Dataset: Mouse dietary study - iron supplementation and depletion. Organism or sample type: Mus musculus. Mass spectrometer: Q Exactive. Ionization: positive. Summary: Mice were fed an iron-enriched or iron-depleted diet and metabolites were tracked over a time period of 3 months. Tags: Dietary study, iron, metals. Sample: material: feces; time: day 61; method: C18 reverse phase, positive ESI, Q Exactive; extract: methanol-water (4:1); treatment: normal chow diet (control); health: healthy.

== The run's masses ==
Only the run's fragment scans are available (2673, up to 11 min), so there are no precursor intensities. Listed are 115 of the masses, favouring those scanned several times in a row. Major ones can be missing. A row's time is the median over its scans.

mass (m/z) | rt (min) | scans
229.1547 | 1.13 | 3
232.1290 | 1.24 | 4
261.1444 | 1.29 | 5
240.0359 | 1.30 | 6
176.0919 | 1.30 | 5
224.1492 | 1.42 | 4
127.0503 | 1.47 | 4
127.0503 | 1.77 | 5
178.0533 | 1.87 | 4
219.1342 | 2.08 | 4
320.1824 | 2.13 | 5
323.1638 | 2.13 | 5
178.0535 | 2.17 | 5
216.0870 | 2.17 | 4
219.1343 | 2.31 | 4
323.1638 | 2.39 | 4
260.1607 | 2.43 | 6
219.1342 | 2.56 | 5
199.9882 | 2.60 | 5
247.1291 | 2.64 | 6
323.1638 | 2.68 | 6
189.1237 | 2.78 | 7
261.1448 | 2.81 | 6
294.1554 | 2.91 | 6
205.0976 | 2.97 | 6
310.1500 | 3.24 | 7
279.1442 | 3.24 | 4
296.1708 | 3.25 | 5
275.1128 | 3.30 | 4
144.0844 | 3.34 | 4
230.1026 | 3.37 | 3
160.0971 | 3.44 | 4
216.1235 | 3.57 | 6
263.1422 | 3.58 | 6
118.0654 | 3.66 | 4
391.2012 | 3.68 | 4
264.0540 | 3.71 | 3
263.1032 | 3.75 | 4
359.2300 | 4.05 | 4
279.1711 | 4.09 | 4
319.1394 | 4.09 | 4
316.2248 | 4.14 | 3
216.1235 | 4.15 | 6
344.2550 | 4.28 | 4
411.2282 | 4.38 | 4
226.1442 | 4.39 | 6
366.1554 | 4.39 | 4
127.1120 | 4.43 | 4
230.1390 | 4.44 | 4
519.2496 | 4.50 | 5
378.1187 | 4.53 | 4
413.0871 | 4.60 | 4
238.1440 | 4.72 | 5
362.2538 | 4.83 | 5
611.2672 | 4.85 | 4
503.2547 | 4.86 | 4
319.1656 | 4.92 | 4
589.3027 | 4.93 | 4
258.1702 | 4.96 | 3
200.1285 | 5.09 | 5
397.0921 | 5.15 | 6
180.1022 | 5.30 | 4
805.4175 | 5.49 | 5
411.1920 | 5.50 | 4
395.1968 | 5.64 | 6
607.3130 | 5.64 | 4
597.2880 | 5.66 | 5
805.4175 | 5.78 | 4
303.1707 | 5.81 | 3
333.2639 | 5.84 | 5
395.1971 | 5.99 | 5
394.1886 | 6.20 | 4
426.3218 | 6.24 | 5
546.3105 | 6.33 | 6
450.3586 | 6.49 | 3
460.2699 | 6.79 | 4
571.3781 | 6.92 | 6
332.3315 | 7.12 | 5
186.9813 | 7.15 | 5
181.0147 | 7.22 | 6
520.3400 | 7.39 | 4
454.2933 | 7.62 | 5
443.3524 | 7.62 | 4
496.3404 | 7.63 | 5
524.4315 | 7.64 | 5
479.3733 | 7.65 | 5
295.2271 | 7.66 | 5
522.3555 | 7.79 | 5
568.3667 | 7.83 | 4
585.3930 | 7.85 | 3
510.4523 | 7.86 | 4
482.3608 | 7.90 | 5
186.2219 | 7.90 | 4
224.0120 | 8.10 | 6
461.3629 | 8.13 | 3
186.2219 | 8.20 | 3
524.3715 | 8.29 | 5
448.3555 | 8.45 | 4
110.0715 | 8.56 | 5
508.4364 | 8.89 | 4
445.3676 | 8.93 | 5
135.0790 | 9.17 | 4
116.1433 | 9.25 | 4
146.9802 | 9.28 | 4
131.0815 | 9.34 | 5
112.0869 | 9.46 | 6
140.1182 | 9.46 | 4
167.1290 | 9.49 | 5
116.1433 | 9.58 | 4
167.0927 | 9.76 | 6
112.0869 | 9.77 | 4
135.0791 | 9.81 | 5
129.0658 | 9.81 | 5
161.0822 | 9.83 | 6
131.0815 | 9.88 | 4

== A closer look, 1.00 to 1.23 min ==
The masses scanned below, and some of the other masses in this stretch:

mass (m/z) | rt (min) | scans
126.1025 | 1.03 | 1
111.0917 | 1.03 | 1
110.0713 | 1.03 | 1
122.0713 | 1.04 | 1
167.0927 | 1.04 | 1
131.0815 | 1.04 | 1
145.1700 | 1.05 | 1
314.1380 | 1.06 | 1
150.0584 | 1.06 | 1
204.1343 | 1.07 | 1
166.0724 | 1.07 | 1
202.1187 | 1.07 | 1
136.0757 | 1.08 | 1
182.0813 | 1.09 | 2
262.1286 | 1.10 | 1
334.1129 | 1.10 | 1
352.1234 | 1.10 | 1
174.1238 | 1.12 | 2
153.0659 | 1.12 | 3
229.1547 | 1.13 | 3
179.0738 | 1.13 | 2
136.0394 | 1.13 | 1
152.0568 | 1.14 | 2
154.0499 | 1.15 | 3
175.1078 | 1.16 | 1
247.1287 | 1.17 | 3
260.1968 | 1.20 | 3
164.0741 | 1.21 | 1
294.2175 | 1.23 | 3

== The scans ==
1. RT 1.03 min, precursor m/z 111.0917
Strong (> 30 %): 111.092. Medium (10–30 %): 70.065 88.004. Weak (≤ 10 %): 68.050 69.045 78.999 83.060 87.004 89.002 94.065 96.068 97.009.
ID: Ion formula C6H11N2+; adduct and structure open. (p = 1.00).
Fragment ions:
  68.050: C4H6N+ (C2H5N lost)
  69.045: C3H5N2+ (C3H6 lost)
  70.065: C4H8N+ (C2H3N lost)
  94.065: C6H8N+ (NH3 lost)
  111.092: C6H11N2+ precursor

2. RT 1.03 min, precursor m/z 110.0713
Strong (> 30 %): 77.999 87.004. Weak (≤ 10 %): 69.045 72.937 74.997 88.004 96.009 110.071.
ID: Tentative composition C5H8N3+. Possibly formed in the source. Much of the strong signal is not assigned to this ion.

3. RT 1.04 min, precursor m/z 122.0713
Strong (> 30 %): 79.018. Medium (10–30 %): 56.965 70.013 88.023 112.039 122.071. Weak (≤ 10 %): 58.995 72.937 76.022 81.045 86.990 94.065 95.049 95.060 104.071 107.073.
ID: Ion formula C6H8N3+; adduct and structure open. Possibly formed in the source.

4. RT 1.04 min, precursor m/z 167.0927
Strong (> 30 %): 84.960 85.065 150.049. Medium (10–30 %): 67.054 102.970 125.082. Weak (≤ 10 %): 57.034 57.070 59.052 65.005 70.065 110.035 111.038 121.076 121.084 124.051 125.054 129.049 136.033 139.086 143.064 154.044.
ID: Tentative composition C7H11N4O+. The call may need more than this one scan.

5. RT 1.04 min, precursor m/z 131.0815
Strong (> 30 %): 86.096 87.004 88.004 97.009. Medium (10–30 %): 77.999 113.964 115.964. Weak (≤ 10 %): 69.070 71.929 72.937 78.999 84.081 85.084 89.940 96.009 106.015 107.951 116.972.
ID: Tentative composition C5H11N2O2+. The call may need more than this one scan. Much of the strong signal is not assigned to this ion.

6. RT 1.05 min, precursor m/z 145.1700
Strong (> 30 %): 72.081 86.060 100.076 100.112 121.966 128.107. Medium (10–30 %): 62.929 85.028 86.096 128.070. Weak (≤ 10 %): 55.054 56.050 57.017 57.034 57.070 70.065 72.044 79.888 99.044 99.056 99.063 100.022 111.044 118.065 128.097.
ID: Tentative composition C8H21N2+. Much of the strong signal is not assigned to this ion.

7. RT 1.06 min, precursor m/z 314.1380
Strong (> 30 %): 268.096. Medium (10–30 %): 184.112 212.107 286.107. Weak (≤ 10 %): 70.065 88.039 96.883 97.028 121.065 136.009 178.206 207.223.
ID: Coumarin 314, CCOC(=O)c1cc2cc3c4c(c2oc1=O)CCCN4CCC3 or a close isomer (C18H19NO4, [M+H]+). (p = 0.94). Class: Coumarins and derivatives.
Fragment ions:
  97.028: C5H5O2+
  121.065: C8H9O+
  184.112: C13H14N+
  212.107: C14H14NO+
  268.096: C16H14NO3+ (C2H6O lost)
  286.107: C16H16NO4+ (C2H4 lost)
Structure candidates for C18H19NO4 [M+H]+, most likely first:
  Coumarin 314, CCOC(=O)c1cc2cc3c4c(c2oc1=O)CCCN4CCC3: 0.45
  none of these: 0.55

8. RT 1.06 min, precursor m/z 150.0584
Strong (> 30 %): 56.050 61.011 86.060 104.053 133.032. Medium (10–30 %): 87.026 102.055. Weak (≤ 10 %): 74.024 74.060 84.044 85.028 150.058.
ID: Putatively Methionine (C5H11NO2S, [M+H]+): CSCCC(N)C(=O)O. Compound class: Organic acids and derivatives > Carboxylic acids and derivatives.
Fragment ions:
  56.050: C3H6N+ (C2H6O2S lost)
  61.011: C2H5S+ (C3H7NO2 lost)
  74.024: C2H4NO2+ (C3H8S lost)
  74.060: C3H8NO+ (C2H4OS lost)
  84.044: C4H6NO+
  85.028: C4H5O2+
  87.026: C4H7S+ (CH5NO2 lost)
  102.055: C4H8NO2+ (CH4S lost)
  104.053: C4H10NS+ (CH2O2 lost)
  133.032: C5H9O2S+ (NH3 lost)
  150.058: C5H12NO2S+ precursor

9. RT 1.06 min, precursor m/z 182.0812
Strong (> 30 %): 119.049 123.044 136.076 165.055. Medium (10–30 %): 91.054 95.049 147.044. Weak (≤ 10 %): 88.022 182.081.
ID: Ion formula C9H12NO3+; adduct and structure open. (p = 1.00). Class: Carboxylic acids and derivatives.
Fragment ions:
  91.054: C7H7+ (C2H5NO3 lost)
  95.049: C6H7O+ (C3H5NO2 lost)
  119.049: C8H7O+ (CH5NO2 lost)
  123.044: C7H7O2+ (C2H5NO lost)
  136.076: C8H10NO+ (CH2O2 lost)
  147.044: C9H7O2+ (H2O + NH3 lost)
  165.055: C9H9O3+ (NH3 lost)
  182.081: C9H12NO3+ precursor

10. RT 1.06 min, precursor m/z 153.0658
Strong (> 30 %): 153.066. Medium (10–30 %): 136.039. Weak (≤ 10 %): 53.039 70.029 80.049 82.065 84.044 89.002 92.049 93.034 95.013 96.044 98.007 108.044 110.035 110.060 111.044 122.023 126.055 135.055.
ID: [M+H]+ of C7H8N2O2: N1-Methyl-2-pyridone-5-carboxamide, Cn1cc(C(N)=O)ccc1=O. (p = 0.93). Class: Pyridines and derivatives.
Fragment ions:
  80.049: C5H6N+ (C2H3NO2 lost)
  92.049: C6H6N+ (CH3NO2 lost)
  108.044: C6H6NO+ (CH3NO lost)
  110.060: C6H8NO+ (HNCO lost)
  122.023: C6H4NO2+ (CH5N lost)
  126.055: C6H8NO2+ (HCN lost)
  136.039: C7H6NO2+ (NH3 lost)
  153.066: C7H9N2O2+ precursor
Structure candidates for C7H8N2O2 [M+H]+, most likely first:
  N1-Methyl-2-pyridone-5-carboxamide, Cn1cc(C(N)=O)ccc1=O: 0.93
  none of these: 0.07

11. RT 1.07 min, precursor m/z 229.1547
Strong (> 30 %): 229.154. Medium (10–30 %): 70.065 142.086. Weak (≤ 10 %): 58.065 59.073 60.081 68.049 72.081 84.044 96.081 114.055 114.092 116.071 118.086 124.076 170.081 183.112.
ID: [M]+ of C11H21N2O3; best candidate, uncertain: Tmap, CC(C(=O)N1CCCC1C(=O)[O-])[N+](C)(C)C. (p = 0.70). Class: Carboxylic acids and derivatives.
Fragment ions:
  58.065: C3H8N+
  60.081: C3H10N+
  70.065: C4H8N+
  72.081: C4H10N+
  84.044: C4H6NO+
  114.055: C5H8NO2+
  114.092: C6H12NO+
  124.076: C7H10NO+
  142.086: C7H12NO2+ (C4H9NO lost)
  170.081: C8H12NO3+ (C3H9N lost)
  183.112: C9H15N2O2+ (C2H6O lost)
  229.154: C11H21N2O3+ precursor
Structure candidates for C11H20N2O3 [M]+, most likely first:
  Tmap, CC(C(=O)N1CCCC1C(=O)[O-])[N+](C)(C)C: 0.70
  none of these: 0.30

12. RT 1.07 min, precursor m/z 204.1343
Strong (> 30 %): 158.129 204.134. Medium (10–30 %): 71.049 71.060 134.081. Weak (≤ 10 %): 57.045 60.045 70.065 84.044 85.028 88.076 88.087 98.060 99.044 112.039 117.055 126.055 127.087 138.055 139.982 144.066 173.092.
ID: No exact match. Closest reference: Symmetric dimethylarginine, CN=C(NC)NCCCC(N)C(=O)O ([M+H]+ 203.1503), shifted by +0.9840 (+O -HN). (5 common, 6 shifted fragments) Likely C8H17N3O3, observed as [M+H]+. The formula is firmer than the structure.
Fragment ions:
  57.045: C2H5N2+
  70.065: C4H8N+
  71.049: C4H7O+
  71.060: C3H7N2+
  88.076: C4H10NO+
  88.087: C3H10N3+
  98.060: C5H8NO+
  117.055: C5H9O3+ (C3H9N3 lost)
  127.087: C6H11N2O+ (C2H7NO2 lost)
  134.081: C5H12NO3+ (C3H6N2 lost)
  158.129: C7H16N3O+ (CH2O2 lost)
  173.092: C7H13N2O3+ (CH5N lost)
  204.134: C8H18N3O3+ precursor

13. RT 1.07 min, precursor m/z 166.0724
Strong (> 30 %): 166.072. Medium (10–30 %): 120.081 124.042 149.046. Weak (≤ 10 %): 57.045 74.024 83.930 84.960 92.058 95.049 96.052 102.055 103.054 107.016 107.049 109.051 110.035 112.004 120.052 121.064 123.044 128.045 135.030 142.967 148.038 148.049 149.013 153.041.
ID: Tentatively 1-Methylguanine, Cn1c(N)nc2nc[nH]c2c1=O or a related isomer (C6H7N5O, [M+H]+).

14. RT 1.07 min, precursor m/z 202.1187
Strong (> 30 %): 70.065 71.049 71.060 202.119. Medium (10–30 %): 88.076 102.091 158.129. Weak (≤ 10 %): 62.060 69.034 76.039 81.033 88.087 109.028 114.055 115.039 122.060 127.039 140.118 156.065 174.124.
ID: C8H15N3O3, [M+H]+: 2-Oxo-5-(3,3-dimethylguanidine-1-yl)pentanoic acid or an isomer (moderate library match). CN(C)C(=N)NCCCC(=O)C(=O)O.
Fragment ions:
  69.034: C4H5O+
  70.065: C4H8N+
  71.060: C3H7N2+
  88.087: C3H10N3+
  114.055: C5H8NO2+ (C3H8N2O lost)
  115.039: C5H7O3+ (C3H9N3 lost)
  140.118: C7H14N3+ (CH2O3 lost)
  158.129: C7H16N3O+ (CO2 lost)
  174.124: C7H16N3O2+ (CO lost)
  202.119: C8H16N3O3+ precursor

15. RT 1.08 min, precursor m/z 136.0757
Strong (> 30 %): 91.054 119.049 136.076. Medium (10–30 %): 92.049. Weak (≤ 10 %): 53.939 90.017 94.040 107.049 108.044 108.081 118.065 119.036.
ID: Ion formula C8H10NO+; adduct and structure open. Possibly formed in the source. (p = 1.00).
Fragment ions:
  91.054: C7H7+ (CH3NO lost)
  92.049: C6H6N+ (C2H4O lost)
  107.049: C7H7O+ (CH3N lost)
  118.065: C8H8N+ (H2O lost)
  119.049: C8H7O+ (NH3 lost)
  136.076: C8H10NO+ precursor

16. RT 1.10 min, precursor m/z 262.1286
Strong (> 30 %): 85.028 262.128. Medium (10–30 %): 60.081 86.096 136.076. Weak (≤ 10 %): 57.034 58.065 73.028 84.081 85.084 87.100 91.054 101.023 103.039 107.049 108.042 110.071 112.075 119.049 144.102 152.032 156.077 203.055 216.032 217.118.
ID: CAR 4:1;O2, C11H19NO6, [M+H]+; acylcarnitine by its class-specific fragments.
Fragment ions:
  60.081: C3H10N+
  84.081: C5H10N+
  85.028: C4H5O2+
  86.096: C5H12N+
  101.023: C4H5O3+
  103.039: C4H7O3+
  112.075: C6H10NO+
  136.076: C8H10NO+
  262.128: C11H20NO6+ precursor

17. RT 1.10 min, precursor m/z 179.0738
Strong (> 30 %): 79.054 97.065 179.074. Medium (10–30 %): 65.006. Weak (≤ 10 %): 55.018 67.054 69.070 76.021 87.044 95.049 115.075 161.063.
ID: Ion formula C7H15O3S+; adduct and structure open. (p = 0.99).
Fragment ions:
  65.006: CH5OS+
  67.054: C5H7+
  69.070: C5H9+
  79.054: C6H7+
  97.065: C6H9O+
  161.063: C7H13O2S+ (H2O lost)
  179.074: C7H15O3S+ precursor

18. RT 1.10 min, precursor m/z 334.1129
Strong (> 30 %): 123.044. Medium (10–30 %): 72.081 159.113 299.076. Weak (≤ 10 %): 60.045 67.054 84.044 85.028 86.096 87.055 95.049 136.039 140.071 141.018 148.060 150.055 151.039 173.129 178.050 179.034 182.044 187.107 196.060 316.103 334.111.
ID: Tentative composition C13H20NO9+. (p = 0.55).
Fragment ions:
  60.045: C2H6NO+
  67.054: C5H7+
  72.081: C4H10N+
  84.044: C4H6NO+
  123.044: C7H7O2+
  148.060: C5H10NO4+
  179.034: C9H7O4+
  182.044: C8H8NO4+
  299.076: C13H15O8+ (H2O + NH3 lost)
  316.103: C13H18NO8+ (H2O lost)
  334.111: C13H20NO9+ precursor

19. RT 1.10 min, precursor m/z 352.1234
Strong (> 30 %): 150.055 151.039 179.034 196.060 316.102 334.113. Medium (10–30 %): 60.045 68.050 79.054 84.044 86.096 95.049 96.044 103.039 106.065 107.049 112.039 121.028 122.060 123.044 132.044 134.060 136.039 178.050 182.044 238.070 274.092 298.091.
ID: Tentatively N-Acetyl-9-O-acetylneuraminic acid, CC(=O)NC1C(O)CC(O)(C(=O)O)OC1C(O)C(O)COC(C)=O or a related isomer (C13H21NO10, [M+H]+). (p = 0.51). Class: Organooxygen compounds.
Fragment ions:
  60.045: C2H6NO+
  68.050: C4H6N+
  79.054: C6H7+
  84.044: C4H6NO+
  86.096: C5H12N+
  95.049: C6H7O+
  96.044: C5H6NO+
  103.039: C4H7O3+
  106.065: C7H8N+
  107.049: C7H7O+
  112.039: C5H6NO2+
  121.028: C7H5O2+
  122.060: C7H8NO+
  123.044: C7H7O2+
  132.044: C8H6NO+
  134.060: C8H8NO+
  136.039: C7H6NO2+
  150.055: C8H8NO2+
  151.039: C8H7O3+
  178.050: C9H8NO3+
  179.034: C9H7O4+
  182.044: C8H8NO4+
  238.070: C11H12NO5+
  274.092: C11H16NO7+ (C2H6O3 lost)
  298.091: C13H16NO7+ (3 H2O lost)
  316.102: C13H18NO8+ (2 H2O lost)
  334.113: C13H20NO9+ (H2O lost)
Structure candidates for C13H21NO10 [M+H]+, most likely first:
  N-Acetyl-9-O-acetylneuraminic acid, CC(=O)NC1C(O)CC(O)(C(=O)O)OC1C(O)C(O)COC(C)=O: 0.38
  7-O-Acetyl-N-acetylneuraminic acid, CC(=O)NC1C(O)CC(O)(C(=O)O)OC1C(OC(C)=O)C(O)CO: 0.07
  CC(=O)OCC(O)C(O)C1OC(O)(C(=O)O)CC(O)(C(C)=O)C1N: 0.04
  CC(=O)NC1C(OC(C)=O)CC(O)(C(=O)O)OC1C(O)C(O)CO: 0.04
  none of these: 0.47

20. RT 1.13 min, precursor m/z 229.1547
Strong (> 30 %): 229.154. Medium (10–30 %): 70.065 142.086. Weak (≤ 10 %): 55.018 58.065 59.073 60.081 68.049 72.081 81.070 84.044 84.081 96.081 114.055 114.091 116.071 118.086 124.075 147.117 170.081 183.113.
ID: [M]+ of C11H21N2O3; best candidate, uncertain: Tmap, CC(C(=O)N1CCCC1C(=O)[O-])[N+](C)(C)C. (p = 0.68). Class: Carboxylic acids and derivatives.
Fragment ions:
  58.065: C3H8N+
  60.081: C3H10N+
  70.065: C4H8N+
  72.081: C4H10N+
  84.044: C4H6NO+
  114.055: C5H8NO2+
  114.091: C6H12NO+
  118.086: C5H12NO2+
  124.075: C7H10NO+
  142.086: C7H12NO2+ (C4H9NO lost)
  170.081: C8H12NO3+ (C3H9N lost)
  183.113: C9H15N2O2+ (C2H6O lost)
  229.154: C11H21N2O3+ precursor
Structure candidates for C11H20N2O3 [M]+, most likely first:
  Tmap, CC(C(=O)N1CCCC1C(=O)[O-])[N+](C)(C)C: 0.68
  none of these: 0.32

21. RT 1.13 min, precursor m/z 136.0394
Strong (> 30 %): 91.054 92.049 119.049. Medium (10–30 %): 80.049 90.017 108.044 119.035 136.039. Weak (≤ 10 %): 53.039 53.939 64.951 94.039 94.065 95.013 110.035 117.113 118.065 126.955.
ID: Elutes with scan 10, and the two masses fit one molecule, C7H8N2O2, as [M+H]+ there and [M+H-NH3]+ here. So this ion is probably C7H6NO2+.

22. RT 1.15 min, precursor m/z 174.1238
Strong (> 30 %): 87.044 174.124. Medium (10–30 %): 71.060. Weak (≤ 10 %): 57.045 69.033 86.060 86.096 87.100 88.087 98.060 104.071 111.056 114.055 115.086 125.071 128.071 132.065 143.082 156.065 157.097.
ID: C7H16N3O2+; most likely C7H15N3O2 as [M+H]+. No structure assigned. (p = 0.97). Class: Carboxylic acids and derivatives.
Fragment ions:
  57.045: C2H5N2+
  71.060: C3H7N2+
  86.060: C4H8NO+ (C3H8N2O lost)
  87.044: C4H7O2+ (C3H9N3 lost)
  88.087: C3H10N3+ (C4H6O2 lost)
  104.071: C4H10NO2+ (C3H6N2 lost)
  114.055: C5H8NO2+ (C2H8N2 lost)
  115.086: C5H11N2O+ (C2H5NO lost)
  125.071: C6H9N2O+
  128.071: C6H10NO2+ (CH6N2 lost)
  143.082: C6H11N2O2+ (CH5N lost)
  157.097: C7H13N2O2+ (NH3 lost)
  174.124: C7H16N3O2+ precursor
Structure candidates for C7H15N3O2 [M+H]+, most likely first:
  CN=C(NC)NCCCC(=O)O (in silico): 0.21
  none of these: 0.79

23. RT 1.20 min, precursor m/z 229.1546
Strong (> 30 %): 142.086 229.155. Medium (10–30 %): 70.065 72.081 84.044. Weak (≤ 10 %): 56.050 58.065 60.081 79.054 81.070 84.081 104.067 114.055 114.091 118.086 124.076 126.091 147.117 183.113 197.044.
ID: [M]+ of C11H21N2O3; best candidate, uncertain: Tmap, CC(C(=O)N1CCCC1C(=O)[O-])[N+](C)(C)C. (p = 0.69). Class: Carboxylic acids and derivatives.
Fragment ions:
  58.065: C3H8N+
  60.081: C3H10N+
  70.065: C4H8N+
  72.081: C4H10N+
  84.044: C4H6NO+
  84.081: C5H10N+
  114.055: C5H8NO2+
  114.091: C6H12NO+
  118.086: C5H12NO2+
  124.076: C7H10NO+
  142.086: C7H12NO2+ (C4H9NO lost)
  183.113: C9H15N2O2+ (C2H6O lost)
  229.155: C11H21N2O3+ precursor
Structure candidates for C11H20N2O3 [M]+, most likely first:
  Tmap, CC(C(=O)N1CCCC1C(=O)[O-])[N+](C)(C)C: 0.69
  none of these: 0.31

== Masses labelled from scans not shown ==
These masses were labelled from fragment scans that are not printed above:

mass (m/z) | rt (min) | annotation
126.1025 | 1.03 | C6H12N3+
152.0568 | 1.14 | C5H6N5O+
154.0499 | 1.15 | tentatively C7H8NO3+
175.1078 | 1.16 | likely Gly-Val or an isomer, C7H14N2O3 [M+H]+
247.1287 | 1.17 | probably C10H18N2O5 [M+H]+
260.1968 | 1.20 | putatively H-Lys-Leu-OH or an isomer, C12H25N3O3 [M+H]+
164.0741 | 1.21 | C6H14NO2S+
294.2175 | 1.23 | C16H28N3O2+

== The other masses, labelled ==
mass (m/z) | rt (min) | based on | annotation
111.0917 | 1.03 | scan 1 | C6H11N2+
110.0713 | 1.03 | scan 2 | tentatively C5H8N3+ (the spectrum may be mixed)
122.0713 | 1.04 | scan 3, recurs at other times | probably C6H8N3+ (perhaps background, or a peak's tail)
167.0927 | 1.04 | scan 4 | tentatively C7H11N4O+
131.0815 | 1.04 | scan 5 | tentatively C5H11N2O2+ (the spectrum may be mixed)
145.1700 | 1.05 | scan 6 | tentatively C8H21N2+ (the spectrum may be mixed)
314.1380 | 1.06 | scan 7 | Coumarin 314 or an isomer, C18H19NO4 [M+H]+, usually a lab contaminant
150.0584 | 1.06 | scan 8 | putatively Methionine, C5H11NO2S [M+H]+
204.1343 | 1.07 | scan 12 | probably C8H17N3O3 [M+H]+
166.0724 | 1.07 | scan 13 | tentatively 1-Methylguanine or an isomer, C6H7N5O [M+H]+
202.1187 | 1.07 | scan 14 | tentatively 2-Oxo-5-(3,3-dimethylguanidine-1-yl)pentanoic acid or an isomer, C8H15N3O3 [M+H]+
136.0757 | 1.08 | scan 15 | C8H10NO+
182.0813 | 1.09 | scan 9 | C9H12NO3+
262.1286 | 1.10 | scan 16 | CAR 4:1;O2, C11H19NO6 [M+H]+
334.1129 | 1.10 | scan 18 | tentatively C13H20NO9+
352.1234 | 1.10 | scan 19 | tentatively N-Acetyl-9-O-acetylneuraminic acid or an isomer, C13H21NO10 [M+H]+
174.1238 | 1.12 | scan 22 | probably C7H15N3O2 [M+H]+
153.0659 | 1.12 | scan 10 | N1-Methyl-2-pyridone-5-carboxamide, C7H8N2O2 [M+H]+
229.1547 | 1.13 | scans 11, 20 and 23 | tentatively Tmap, C11H21N2O3 [M]+
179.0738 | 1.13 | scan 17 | C7H15O3S+
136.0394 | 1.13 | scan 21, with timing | probably [M+H-NH3]+ of the molecule that gives 153.0659 (N1-Methyl-2-pyridone-5-carboxamide)

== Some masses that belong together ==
- At 1.12 min, 2 masses probably come from one molecule, N1-Methyl-2-pyridone-5-carboxamide (C7H8N2O2): 153.0659 [M+H]+ and 136.0394 [M+H-NH3]+.